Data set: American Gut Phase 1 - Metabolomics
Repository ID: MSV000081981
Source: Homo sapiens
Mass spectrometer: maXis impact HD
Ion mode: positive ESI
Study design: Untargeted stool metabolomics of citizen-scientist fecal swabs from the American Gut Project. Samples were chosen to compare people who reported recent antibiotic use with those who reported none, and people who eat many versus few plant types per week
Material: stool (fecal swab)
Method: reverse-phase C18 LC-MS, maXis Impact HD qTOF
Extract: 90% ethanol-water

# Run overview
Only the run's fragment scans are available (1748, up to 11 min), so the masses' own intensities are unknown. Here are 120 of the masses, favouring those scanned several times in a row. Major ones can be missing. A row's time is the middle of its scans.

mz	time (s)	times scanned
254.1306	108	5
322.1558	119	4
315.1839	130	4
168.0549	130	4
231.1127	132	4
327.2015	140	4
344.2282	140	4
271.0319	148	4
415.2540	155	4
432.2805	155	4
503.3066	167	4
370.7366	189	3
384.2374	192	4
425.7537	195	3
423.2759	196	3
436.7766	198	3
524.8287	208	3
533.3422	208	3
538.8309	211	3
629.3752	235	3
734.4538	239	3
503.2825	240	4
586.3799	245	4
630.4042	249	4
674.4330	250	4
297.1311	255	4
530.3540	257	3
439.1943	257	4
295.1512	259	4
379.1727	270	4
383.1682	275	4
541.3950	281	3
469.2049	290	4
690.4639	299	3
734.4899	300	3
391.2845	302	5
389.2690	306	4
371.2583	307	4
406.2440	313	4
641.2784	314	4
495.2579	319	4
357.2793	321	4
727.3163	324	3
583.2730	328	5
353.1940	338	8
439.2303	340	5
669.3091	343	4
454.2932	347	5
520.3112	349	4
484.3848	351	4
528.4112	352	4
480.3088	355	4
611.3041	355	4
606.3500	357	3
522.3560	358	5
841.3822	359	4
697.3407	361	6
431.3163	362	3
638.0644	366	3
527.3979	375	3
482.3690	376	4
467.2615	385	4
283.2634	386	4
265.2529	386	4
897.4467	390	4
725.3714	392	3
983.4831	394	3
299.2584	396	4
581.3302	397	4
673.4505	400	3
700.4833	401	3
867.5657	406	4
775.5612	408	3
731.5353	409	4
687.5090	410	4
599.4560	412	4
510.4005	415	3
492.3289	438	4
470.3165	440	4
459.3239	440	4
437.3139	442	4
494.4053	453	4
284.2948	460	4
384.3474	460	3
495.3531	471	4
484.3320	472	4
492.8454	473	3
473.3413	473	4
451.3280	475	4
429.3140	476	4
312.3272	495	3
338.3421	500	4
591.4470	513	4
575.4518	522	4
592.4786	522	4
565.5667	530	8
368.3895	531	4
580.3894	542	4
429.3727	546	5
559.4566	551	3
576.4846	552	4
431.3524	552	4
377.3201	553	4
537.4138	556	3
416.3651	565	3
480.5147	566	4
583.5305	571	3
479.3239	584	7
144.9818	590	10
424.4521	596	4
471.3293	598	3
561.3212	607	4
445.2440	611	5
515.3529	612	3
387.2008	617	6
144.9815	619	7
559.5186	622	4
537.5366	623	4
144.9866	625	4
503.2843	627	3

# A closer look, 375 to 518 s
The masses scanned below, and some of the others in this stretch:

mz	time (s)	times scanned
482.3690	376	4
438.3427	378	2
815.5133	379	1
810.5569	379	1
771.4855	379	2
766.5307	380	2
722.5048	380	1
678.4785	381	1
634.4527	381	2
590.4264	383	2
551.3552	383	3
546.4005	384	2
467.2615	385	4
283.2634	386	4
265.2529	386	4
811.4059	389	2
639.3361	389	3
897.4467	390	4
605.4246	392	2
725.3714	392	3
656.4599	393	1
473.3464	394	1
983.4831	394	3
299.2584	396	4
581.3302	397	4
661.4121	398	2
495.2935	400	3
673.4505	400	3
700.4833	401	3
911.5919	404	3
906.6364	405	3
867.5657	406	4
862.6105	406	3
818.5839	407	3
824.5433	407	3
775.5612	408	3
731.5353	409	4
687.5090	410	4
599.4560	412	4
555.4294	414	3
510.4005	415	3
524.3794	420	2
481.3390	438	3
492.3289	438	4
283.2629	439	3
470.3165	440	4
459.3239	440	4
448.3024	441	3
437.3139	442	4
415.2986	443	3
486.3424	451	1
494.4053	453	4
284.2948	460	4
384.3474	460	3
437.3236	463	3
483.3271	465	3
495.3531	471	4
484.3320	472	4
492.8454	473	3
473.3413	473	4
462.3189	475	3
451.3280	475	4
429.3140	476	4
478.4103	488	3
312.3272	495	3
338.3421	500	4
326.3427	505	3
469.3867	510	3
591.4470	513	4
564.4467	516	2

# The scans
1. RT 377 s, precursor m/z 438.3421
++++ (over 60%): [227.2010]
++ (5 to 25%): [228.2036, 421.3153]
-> [M+NH4]+ of C22H44O7; probably CCCCCCCCCCCC(=O)OCCOCCOCCOCCOCCO or a near isomer.
Peak formulas, by exact mass:
227.2010 C14H27O2+
421.3153 C22H45O7+ (loss of NH3)

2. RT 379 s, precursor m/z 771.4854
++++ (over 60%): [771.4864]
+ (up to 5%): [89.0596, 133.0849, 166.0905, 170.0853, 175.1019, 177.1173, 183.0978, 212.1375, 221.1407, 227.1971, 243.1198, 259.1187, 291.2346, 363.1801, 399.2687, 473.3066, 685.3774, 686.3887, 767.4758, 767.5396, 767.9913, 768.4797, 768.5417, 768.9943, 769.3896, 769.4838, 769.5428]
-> Tentative composition C39H72NaO13+.

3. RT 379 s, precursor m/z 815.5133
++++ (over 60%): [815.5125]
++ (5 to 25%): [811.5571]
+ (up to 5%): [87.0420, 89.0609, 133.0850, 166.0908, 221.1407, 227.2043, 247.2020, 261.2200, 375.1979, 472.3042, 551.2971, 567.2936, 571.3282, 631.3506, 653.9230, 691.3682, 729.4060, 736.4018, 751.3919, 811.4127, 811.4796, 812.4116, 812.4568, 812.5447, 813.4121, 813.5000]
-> Tentative composition C41H76NaO14+. This ion alone may not settle the call.

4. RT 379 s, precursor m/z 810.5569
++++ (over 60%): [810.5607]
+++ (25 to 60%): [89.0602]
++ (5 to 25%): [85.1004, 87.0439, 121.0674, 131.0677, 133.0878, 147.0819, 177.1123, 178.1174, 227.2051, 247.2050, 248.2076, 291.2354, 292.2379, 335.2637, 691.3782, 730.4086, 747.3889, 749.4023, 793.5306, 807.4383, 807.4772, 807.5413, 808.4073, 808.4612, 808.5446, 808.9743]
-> Tentative composition C41H80NO14+.

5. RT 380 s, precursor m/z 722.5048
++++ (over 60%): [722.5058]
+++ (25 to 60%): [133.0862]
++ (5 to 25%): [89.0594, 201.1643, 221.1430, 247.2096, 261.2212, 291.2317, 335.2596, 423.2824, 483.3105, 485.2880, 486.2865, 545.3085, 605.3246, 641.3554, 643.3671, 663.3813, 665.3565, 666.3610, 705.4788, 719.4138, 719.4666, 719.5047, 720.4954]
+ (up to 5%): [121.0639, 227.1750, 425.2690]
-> Tentative composition C37H72NO12+.

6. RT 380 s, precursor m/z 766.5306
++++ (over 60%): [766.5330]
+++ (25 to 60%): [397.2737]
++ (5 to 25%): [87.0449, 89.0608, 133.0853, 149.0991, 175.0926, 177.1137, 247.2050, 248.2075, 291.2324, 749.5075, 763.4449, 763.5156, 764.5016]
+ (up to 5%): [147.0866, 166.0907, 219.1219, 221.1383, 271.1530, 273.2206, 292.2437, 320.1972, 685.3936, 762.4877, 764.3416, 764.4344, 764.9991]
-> Tentative composition C39H76NO13+.

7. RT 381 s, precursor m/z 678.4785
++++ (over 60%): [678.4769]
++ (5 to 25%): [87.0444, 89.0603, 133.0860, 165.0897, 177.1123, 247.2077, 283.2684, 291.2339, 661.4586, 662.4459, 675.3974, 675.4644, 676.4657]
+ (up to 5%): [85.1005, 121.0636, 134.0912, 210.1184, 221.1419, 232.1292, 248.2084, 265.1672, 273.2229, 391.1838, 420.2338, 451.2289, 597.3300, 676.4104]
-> Tentative composition C35H68NO11+.

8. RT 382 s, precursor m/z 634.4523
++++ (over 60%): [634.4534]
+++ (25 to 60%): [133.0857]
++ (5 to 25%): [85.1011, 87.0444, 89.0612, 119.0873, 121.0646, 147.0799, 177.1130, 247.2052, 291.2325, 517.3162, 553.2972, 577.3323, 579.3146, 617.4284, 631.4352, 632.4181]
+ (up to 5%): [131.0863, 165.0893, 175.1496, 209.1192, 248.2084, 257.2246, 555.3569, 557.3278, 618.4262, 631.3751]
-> Tentatively Nonoxynol-9, CCCCCCCCCc1ccc(OCCOCCOCCOCCOCCOCCOCCOCCOCCO)cc1 (C33H60O10, [M+NH4]+).
Ranked candidates for C33H60O10 [M+NH4]+:
66% Nonoxynol-9, CCCCCCCCCc1ccc(OCCOCCOCCOCCOCCOCCOCCOCCOCCO)cc1
5% CCC(C)CC(C)(CC)c1ccc(OCCOCCOCCOCCOCCOCCOCCOCCOCCO)cc1
5% CCC(C)CCC(CC)c1ccc(OCCOCCOCCOCCOCCOCCOCCOCCOCCO)cc1
3% CCCCCCC(C)(C)c1ccc(OCCOCCOCCOCCOCCOCCOCCOCCOCCO)cc1
21% none of these
Peak formulas, by exact mass:
85.1011 C6H13+
87.0444 C4H7O2+
121.0646 C8H9O+
147.0799 C10H11O+
209.1192 C15H15N+•
247.2052 C17H27O+
257.2246 C19H29+
291.2325 C19H31O2+
617.4284 C33H61O10+ (loss of NH3)
634.4534 precursor

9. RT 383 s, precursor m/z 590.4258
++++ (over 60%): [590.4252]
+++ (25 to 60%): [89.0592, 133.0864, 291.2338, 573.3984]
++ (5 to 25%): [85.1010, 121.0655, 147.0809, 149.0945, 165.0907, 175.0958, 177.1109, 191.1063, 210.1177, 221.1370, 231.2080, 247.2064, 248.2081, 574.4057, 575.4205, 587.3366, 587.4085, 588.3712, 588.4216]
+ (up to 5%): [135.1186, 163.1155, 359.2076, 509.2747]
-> C31H60NO9+; most likely C31H56O9 as [M+NH4]+. No structure assigned.
Ranked candidates for C31H56O9 [M+NH4]+:
19% CCCCCCC(C)(C)c1ccc(OCCOCCOCCOCCOCCOCCOCCOCCO)cc1
18% CCCCCCCCCc1ccc(OCCOCCOCCOCCOCCOCCOCCOCCO)cc1
63% none of these
Peak formulas, by exact mass:
85.1010 C6H13+
121.0655 C8H9O+
147.0809 C10H11O+
165.0907 C10H13O2+
175.0958 C8H15O4+
191.1063 C12H15O2+
247.2064 C17H27O+
359.2076 C18H31O7+
573.3984 C31H57O9+ (loss of NH3)

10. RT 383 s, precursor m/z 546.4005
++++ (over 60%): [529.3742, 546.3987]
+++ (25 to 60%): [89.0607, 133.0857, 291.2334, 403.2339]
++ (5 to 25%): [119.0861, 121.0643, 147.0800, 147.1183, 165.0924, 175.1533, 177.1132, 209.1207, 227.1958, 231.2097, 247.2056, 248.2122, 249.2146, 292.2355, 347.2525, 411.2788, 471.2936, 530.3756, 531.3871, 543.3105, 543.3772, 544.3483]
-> C29H56NO8+; most likely C29H52O8 as [M+NH4]+. No structure assigned.
Ranked candidates for C29H52O8 [M+NH4]+:
21% CCCCCCC(C)(C)c1ccc(OCCOCCOCCOCCOCCOCCOCCO)cc1
12% CCCCCCCCCc1ccc(OCCOCCOCCOCCOCCOCCOCCO)cc1
67% none of these
Peak formulas, by exact mass:
119.0861 C9H11+
121.0643 C8H9O+
147.0800 C10H11O+
231.2097 C17H27+
247.2056 C17H27O+
403.2339 C20H35O8+
529.3742 C29H53O8+ (loss of NH3)
546.3987 precursor

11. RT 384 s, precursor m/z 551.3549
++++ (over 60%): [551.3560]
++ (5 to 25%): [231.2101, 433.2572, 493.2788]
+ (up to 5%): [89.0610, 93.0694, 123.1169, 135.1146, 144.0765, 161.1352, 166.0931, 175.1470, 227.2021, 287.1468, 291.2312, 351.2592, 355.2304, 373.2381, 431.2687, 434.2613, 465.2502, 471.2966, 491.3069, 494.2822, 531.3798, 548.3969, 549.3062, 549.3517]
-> Comes out with scan 10, and the two masses fit one molecule, C29H52O8, as [M+NH4]+ there and [M+Na]+ here. The ion is then C29H52NaO8+.
Peak formulas, by exact mass:
93.0694 C7H9+
123.1169 C9H15+
175.1470 C13H19+
231.2101 C17H27+
291.2312 C19H31O2+
355.2304 C16H35O8+
433.2572 C23H38NaO6+
471.2966 C25H43O8+ (loss of C4H9Na)
493.2788 C25H42NaO8+ (loss of C4H10)

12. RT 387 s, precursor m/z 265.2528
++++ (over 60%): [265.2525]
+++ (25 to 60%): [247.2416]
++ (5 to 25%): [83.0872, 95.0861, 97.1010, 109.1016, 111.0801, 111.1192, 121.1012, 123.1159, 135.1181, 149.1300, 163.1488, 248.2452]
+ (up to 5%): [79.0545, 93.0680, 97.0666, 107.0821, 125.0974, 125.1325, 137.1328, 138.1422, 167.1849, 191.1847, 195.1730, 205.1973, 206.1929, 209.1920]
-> Ion formula C18H33O+; adduct and structure open. Likely class: Fatty Acyls.
Peak formulas, by exact mass:
79.0545 C6H7+
95.0861 C7H11+
97.1010 C7H13+
109.1016 C8H13+
111.0801 C7H11O+
121.1012 C9H13+
123.1159 C9H15+
125.1325 C9H17+
137.1328 C10H17+
163.1488 C12H19+
195.1730 C13H23O+ (loss of C5H10)
247.2416 C18H31+ (loss of H2O)
265.2525 precursor

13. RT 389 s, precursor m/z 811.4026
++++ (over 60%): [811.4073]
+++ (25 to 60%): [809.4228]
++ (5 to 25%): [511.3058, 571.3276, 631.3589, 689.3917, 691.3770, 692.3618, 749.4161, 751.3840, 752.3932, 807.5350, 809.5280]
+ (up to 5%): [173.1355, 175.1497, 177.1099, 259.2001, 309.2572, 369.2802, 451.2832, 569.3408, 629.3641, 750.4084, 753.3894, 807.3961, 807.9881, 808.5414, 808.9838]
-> Tentative composition C39H64NaO16+. This scan alone may not settle the call.

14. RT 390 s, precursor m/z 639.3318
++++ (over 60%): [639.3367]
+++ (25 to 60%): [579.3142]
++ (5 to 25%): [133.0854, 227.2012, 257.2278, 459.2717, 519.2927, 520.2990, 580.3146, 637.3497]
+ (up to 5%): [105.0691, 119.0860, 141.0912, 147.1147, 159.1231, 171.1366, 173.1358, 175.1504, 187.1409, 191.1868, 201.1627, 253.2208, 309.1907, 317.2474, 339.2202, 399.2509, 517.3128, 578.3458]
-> Tentative composition C31H52NaO12+. This scan alone may not settle the call.
Peak formulas, by exact mass:
105.0691 C8H9+
119.0860 C9H11+
141.0912 C8H13O2+
171.1366 C10H19O2+
201.1627 C15H21+
227.2012 C14H27O2+
309.1907 C14H29O7+
317.2474 C21H33O2+
399.2509 C23H36NaO4+
459.2717 C25H40NaO6+
639.3367 precursor

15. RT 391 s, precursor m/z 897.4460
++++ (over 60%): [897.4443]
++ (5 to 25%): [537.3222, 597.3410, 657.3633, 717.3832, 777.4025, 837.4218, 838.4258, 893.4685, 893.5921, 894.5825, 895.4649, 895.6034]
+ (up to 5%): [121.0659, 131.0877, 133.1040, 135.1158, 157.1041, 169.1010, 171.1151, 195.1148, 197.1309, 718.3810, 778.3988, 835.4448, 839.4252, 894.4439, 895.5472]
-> Tentative composition C43H70NaO18+. This scan alone may not settle the call.
Peak formulas, by exact mass:
135.1158 C10H15+
169.1010 C13H13+
537.3222 C24H50NaO11+
717.3832 C37H58NaO12+
835.4448 C42H68NaO15+ (loss of CH2O3)
837.4218 C41H66NaO16+ (loss of C2H4O2)
838.4258 C41H67NaO16+•
897.4443 precursor

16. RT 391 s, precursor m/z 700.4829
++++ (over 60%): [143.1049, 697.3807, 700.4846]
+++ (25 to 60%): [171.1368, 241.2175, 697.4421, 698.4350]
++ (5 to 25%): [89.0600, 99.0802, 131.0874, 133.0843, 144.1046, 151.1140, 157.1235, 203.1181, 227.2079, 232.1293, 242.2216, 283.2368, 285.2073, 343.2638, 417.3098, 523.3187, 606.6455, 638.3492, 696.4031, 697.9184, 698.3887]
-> Tentative composition C34H70NO13+. This scan alone may not settle the call. Much of the strong signal is not assigned to this ion.

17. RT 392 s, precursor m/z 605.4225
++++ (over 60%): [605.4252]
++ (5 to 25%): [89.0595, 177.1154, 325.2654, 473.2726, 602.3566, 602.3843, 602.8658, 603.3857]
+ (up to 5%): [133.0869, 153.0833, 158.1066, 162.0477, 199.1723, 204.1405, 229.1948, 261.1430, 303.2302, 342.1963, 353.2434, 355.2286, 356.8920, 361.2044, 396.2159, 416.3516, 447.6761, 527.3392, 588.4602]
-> Tentative composition C30H62NaO10+. This scan alone may not settle the call.

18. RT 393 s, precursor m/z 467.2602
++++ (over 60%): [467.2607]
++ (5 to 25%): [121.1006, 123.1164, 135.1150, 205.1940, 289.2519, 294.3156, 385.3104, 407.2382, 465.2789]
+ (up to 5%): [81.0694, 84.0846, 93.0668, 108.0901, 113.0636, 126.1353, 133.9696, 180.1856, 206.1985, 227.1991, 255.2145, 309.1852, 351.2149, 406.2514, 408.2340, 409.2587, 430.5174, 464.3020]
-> Tentative composition C23H40NaO8+. This scan alone may not settle the call.
Peak formulas, by exact mass:
81.0694 C6H9+
121.1006 C9H13+
123.1164 C9H15+
205.1940 C15H25+
227.1991 C14H27O2+
289.2519 C20H33O+
309.1852 C21H25O2+
407.2382 C21H36NaO6+ (loss of C2H4O2)
409.2587 C23H37O6+
467.2607 precursor

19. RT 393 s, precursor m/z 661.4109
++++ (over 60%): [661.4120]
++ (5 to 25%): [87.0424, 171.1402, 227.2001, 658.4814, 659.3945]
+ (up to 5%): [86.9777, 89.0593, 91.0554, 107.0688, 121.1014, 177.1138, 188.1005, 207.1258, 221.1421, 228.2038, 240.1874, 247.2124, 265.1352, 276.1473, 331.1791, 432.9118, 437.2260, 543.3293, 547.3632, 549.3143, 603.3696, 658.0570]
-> By mass alone: 121.1014 C9H13+, 89.0593 C4H9O2+. Commonly read as 89.0593 (polyethylene glycol unit), though other structures fit.

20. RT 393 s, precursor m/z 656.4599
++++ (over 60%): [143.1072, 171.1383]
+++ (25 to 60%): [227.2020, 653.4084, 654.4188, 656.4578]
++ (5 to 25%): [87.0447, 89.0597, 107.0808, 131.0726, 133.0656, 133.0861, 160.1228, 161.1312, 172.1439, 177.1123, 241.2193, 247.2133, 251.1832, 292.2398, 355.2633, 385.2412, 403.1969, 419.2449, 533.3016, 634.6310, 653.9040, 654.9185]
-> Tentatively CCCCCCCC(=O)OCCOCCOCCOCCOCCOCCOCCOCCOCCOC(=O)CCCCC or a related isomer (C32H62O12, [M+NH4]+). This scan alone may not settle the call.
Ranked candidates for C32H62O12 [M+NH4]+:
33% CCCCCCCC(=O)OCCOCCOCCOCCOCCOCCOCCOCCOCCOC(=O)CCCCC
14% CCCCCC(=O)OCCOCCOCCOCCOCCOCCOCCOCCOCCOC(=O)C(CC)CCCC
3% CCCCCCCCCCCC(=O)OCCOCCOCCOCCOCCOCCOCCOCCOCCOC(C)=O
50% none of these
Peak formulas, by exact mass:
87.0447 C4H7O2+
89.0597 C4H9O2+
143.1072 C8H15O2+
161.1312 C12H17+
171.1383 C10H19O2+
177.1123 C8H17O4+
355.2633 C24H35O2+
385.2412 C17H37O9+
656.4578 precursor

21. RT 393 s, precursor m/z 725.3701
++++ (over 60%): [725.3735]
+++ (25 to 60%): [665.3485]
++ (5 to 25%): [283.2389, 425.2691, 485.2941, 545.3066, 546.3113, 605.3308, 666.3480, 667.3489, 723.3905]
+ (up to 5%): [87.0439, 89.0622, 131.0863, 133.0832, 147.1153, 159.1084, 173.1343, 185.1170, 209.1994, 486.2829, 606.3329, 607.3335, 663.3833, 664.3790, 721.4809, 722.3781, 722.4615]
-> Tentative composition C35H58NaO14+. This scan alone may not settle the call.

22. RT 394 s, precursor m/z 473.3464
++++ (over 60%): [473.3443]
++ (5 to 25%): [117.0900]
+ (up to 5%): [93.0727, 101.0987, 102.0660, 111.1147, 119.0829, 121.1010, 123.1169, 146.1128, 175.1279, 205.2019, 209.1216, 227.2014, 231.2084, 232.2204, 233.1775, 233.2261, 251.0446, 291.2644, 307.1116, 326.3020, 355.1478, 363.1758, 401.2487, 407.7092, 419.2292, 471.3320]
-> By mass alone: 123.1169 C9H15+, 121.1010 C9H13+.

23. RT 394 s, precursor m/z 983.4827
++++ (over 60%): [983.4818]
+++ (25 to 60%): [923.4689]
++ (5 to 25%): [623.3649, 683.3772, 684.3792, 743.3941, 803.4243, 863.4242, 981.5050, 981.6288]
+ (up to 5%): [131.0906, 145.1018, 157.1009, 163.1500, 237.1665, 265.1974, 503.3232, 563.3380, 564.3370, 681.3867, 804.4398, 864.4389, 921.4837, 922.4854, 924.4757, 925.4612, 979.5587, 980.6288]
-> Tentative composition C47H76NaO20+. This scan alone may not settle the call.

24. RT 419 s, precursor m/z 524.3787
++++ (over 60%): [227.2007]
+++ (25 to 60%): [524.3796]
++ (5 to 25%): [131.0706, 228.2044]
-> C26H54NO9+; most likely C26H50O9 as [M+NH4]+. No structure assigned.
Ranked candidates for C26H50O9 [M+NH4]+:
10% CCCCCCCCCCCC(=O)OCCOCCOCCOCCOCCOCC(=O)OCC (in silico)
4% CCCCCCCCCCCC(=O)OCCOCCOCCOCCOCCOCCOC(C)=O
3% CCCCCCCCCCCC(=O)OCCOCCOCCOCCOCCOCCC(=O)OC
83% none of these
Peak formulas, by exact mass:
131.0706 C6H11O3+
227.2007 C14H27O2+
524.3796 precursor

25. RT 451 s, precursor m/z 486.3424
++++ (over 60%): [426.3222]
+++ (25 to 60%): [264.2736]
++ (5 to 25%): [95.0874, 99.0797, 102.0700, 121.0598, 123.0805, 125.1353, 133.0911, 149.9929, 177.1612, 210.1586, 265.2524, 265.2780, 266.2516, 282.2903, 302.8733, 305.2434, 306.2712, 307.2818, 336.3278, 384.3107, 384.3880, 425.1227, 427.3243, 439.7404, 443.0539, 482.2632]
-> Ion formula C26H48NO7+; adduct and structure open.
Ranked candidates for C26H47NO7 [M+H]+:
38% [(2S,3S,4R)-2-acetamido-3,4-diacetyloxyoctadecyl] acetate, CCCCCCCCCCCCCCC(OC(C)=O)C(OC(C)=O)C(COC(C)=O)NC(C)=O
62% none of these
Peak formulas, by exact mass:
99.0797 C6H11O+
123.0805 C8H11O+
265.2524 C18H33O+
384.3107 C22H42NO4+
426.3222 C24H44NO5+ (loss of C2H4O2)

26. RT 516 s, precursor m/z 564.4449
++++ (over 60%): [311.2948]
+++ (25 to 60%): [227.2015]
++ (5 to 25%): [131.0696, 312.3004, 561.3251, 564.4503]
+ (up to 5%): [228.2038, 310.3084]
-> C30H62NO8+; most likely C30H58O8 as [M+NH4]+. No structure assigned.
Ranked candidates for C30H58O8 [M+NH4]+:
14% CCCCCCCCCCCCCCCCCC(=O)OCCOCCOCCOCCOCC(=O)OCC (in silico)
7% CCCCCCCCCCCCCCCCCC(=O)OCCOCCOCCOCCOCCC(=O)OC
79% none of these
Peak formulas, by exact mass:
131.0696 C6H11O3+
227.2015 C14H27O2+
310.3084 C20H40NO+
311.2948 C20H39O2+
564.4503 precursor

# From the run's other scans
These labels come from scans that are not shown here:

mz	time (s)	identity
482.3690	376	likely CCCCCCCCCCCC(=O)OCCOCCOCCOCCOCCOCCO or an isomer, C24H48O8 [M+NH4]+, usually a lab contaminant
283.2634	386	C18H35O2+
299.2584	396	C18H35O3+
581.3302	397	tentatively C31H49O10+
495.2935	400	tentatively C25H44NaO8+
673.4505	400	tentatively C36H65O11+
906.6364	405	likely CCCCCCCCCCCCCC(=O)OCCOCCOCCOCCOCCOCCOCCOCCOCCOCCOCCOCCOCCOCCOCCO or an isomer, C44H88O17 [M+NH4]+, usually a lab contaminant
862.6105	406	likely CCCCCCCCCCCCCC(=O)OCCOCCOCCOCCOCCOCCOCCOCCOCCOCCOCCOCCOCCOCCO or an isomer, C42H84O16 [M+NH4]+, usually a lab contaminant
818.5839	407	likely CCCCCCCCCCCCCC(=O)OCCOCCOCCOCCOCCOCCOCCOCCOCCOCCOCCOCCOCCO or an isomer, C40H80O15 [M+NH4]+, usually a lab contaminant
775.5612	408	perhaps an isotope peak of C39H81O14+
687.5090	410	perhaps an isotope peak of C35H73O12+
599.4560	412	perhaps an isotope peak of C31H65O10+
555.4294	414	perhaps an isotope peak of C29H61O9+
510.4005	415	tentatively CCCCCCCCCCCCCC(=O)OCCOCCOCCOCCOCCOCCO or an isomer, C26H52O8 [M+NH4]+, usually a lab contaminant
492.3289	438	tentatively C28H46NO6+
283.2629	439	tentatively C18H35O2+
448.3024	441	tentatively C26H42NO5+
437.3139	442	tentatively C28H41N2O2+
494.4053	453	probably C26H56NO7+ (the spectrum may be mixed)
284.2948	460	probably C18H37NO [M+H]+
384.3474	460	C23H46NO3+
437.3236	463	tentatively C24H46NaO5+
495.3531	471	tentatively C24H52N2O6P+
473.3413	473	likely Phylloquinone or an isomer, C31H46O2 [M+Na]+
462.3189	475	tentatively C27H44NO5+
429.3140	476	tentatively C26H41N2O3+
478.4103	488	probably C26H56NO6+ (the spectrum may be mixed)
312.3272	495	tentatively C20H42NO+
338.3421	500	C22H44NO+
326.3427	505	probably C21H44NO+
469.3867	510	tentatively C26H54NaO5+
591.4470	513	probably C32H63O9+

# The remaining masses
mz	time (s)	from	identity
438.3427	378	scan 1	likely CCCCCCCCCCCC(=O)OCCOCCOCCOCCOCCO or an isomer, C22H44O7 [M+NH4]+, usually a lab contaminant
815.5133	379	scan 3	tentatively C41H76NaO14+
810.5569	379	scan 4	tentatively C41H80NO14+, in a PEG-type series, so probably a contaminant
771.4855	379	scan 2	tentatively C39H72NaO13+
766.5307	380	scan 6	tentatively C39H76NO13+, in a PEG-type series, so probably a contaminant
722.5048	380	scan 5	tentatively C37H72NO12+, in a PEG-type series, so probably a contaminant
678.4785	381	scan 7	tentatively C35H68NO11+, in a PEG-type series, so probably a contaminant
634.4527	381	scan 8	tentatively Nonoxynol-9, C33H60O10 [M+NH4]+, usually a lab contaminant
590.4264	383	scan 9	probably C31H56O9 [M+NH4]+, in a PEG-type series, so probably a contaminant
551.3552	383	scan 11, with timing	probably [M+Na]+ of the molecule that gives 546.4005 (C29H52O8), in a PEG-type series, so probably a contaminant
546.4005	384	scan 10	probably C29H52O8 [M+NH4]+, in a PEG-type series, so probably a contaminant
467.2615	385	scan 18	tentatively C23H40NaO8+
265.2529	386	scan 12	C18H33O+
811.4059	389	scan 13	tentatively C39H64NaO16+
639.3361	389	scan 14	tentatively C31H52NaO12+
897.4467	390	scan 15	tentatively C43H70NaO18+
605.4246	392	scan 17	tentatively C30H62NaO10+
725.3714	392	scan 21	tentatively C35H58NaO14+
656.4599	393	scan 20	tentatively CCCCCCCC(=O)OCCOCCOCCOCCOCCOCCOCCOCCOCCOC(=O)CCCCC or an isomer, C32H62O12 [M+NH4]+, usually a lab contaminant
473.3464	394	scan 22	unassigned
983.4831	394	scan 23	tentatively C47H76NaO20+
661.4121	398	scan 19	unassigned
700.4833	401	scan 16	tentatively C34H70NO13+ (the spectrum may be mixed)
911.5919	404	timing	probably [M+Na]+ of the molecule that gives 906.6364 (C44H88O17), usually a lab contaminant
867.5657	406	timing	probably [M+Na]+ of the molecule that gives 862.6105 (C42H84O16), usually a lab contaminant
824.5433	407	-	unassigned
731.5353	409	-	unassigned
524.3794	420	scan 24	probably C26H50O9 [M+NH4]+
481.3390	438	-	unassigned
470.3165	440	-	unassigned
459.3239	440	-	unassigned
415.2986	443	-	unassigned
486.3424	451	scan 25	C26H48NO7+
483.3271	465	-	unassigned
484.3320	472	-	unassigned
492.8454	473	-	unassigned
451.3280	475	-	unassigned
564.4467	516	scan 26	probably C30H58O8 [M+NH4]+

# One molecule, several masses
- At 384 s, 2 masses probably come from one molecule, C29H52O8, in a PEG-type series, so probably a contaminant: 546.4005 [M+NH4]+ and 551.3552 [M+Na]+.
- At 405 s, 2 masses probably come from one molecule, likely CCCCCCCCCCCCCC(=O)OCCOCCOCCOCCOCCOCCOCCOCCOCCOCCOCCOCCOCCOCCOCCO or an isomer (C44H88O17), usually a lab contaminant: 906.6364 [M+NH4]+ and 911.5919 [M+Na]+.
- At 406 s, 2 masses probably come from one molecule, likely CCCCCCCCCCCCCC(=O)OCCOCCOCCOCCOCCOCCOCCOCCOCCOCCOCCOCCOCCOCCO or an isomer (C42H84O16), usually a lab contaminant: 862.6105 [M+NH4]+ and 867.5657 [M+Na]+.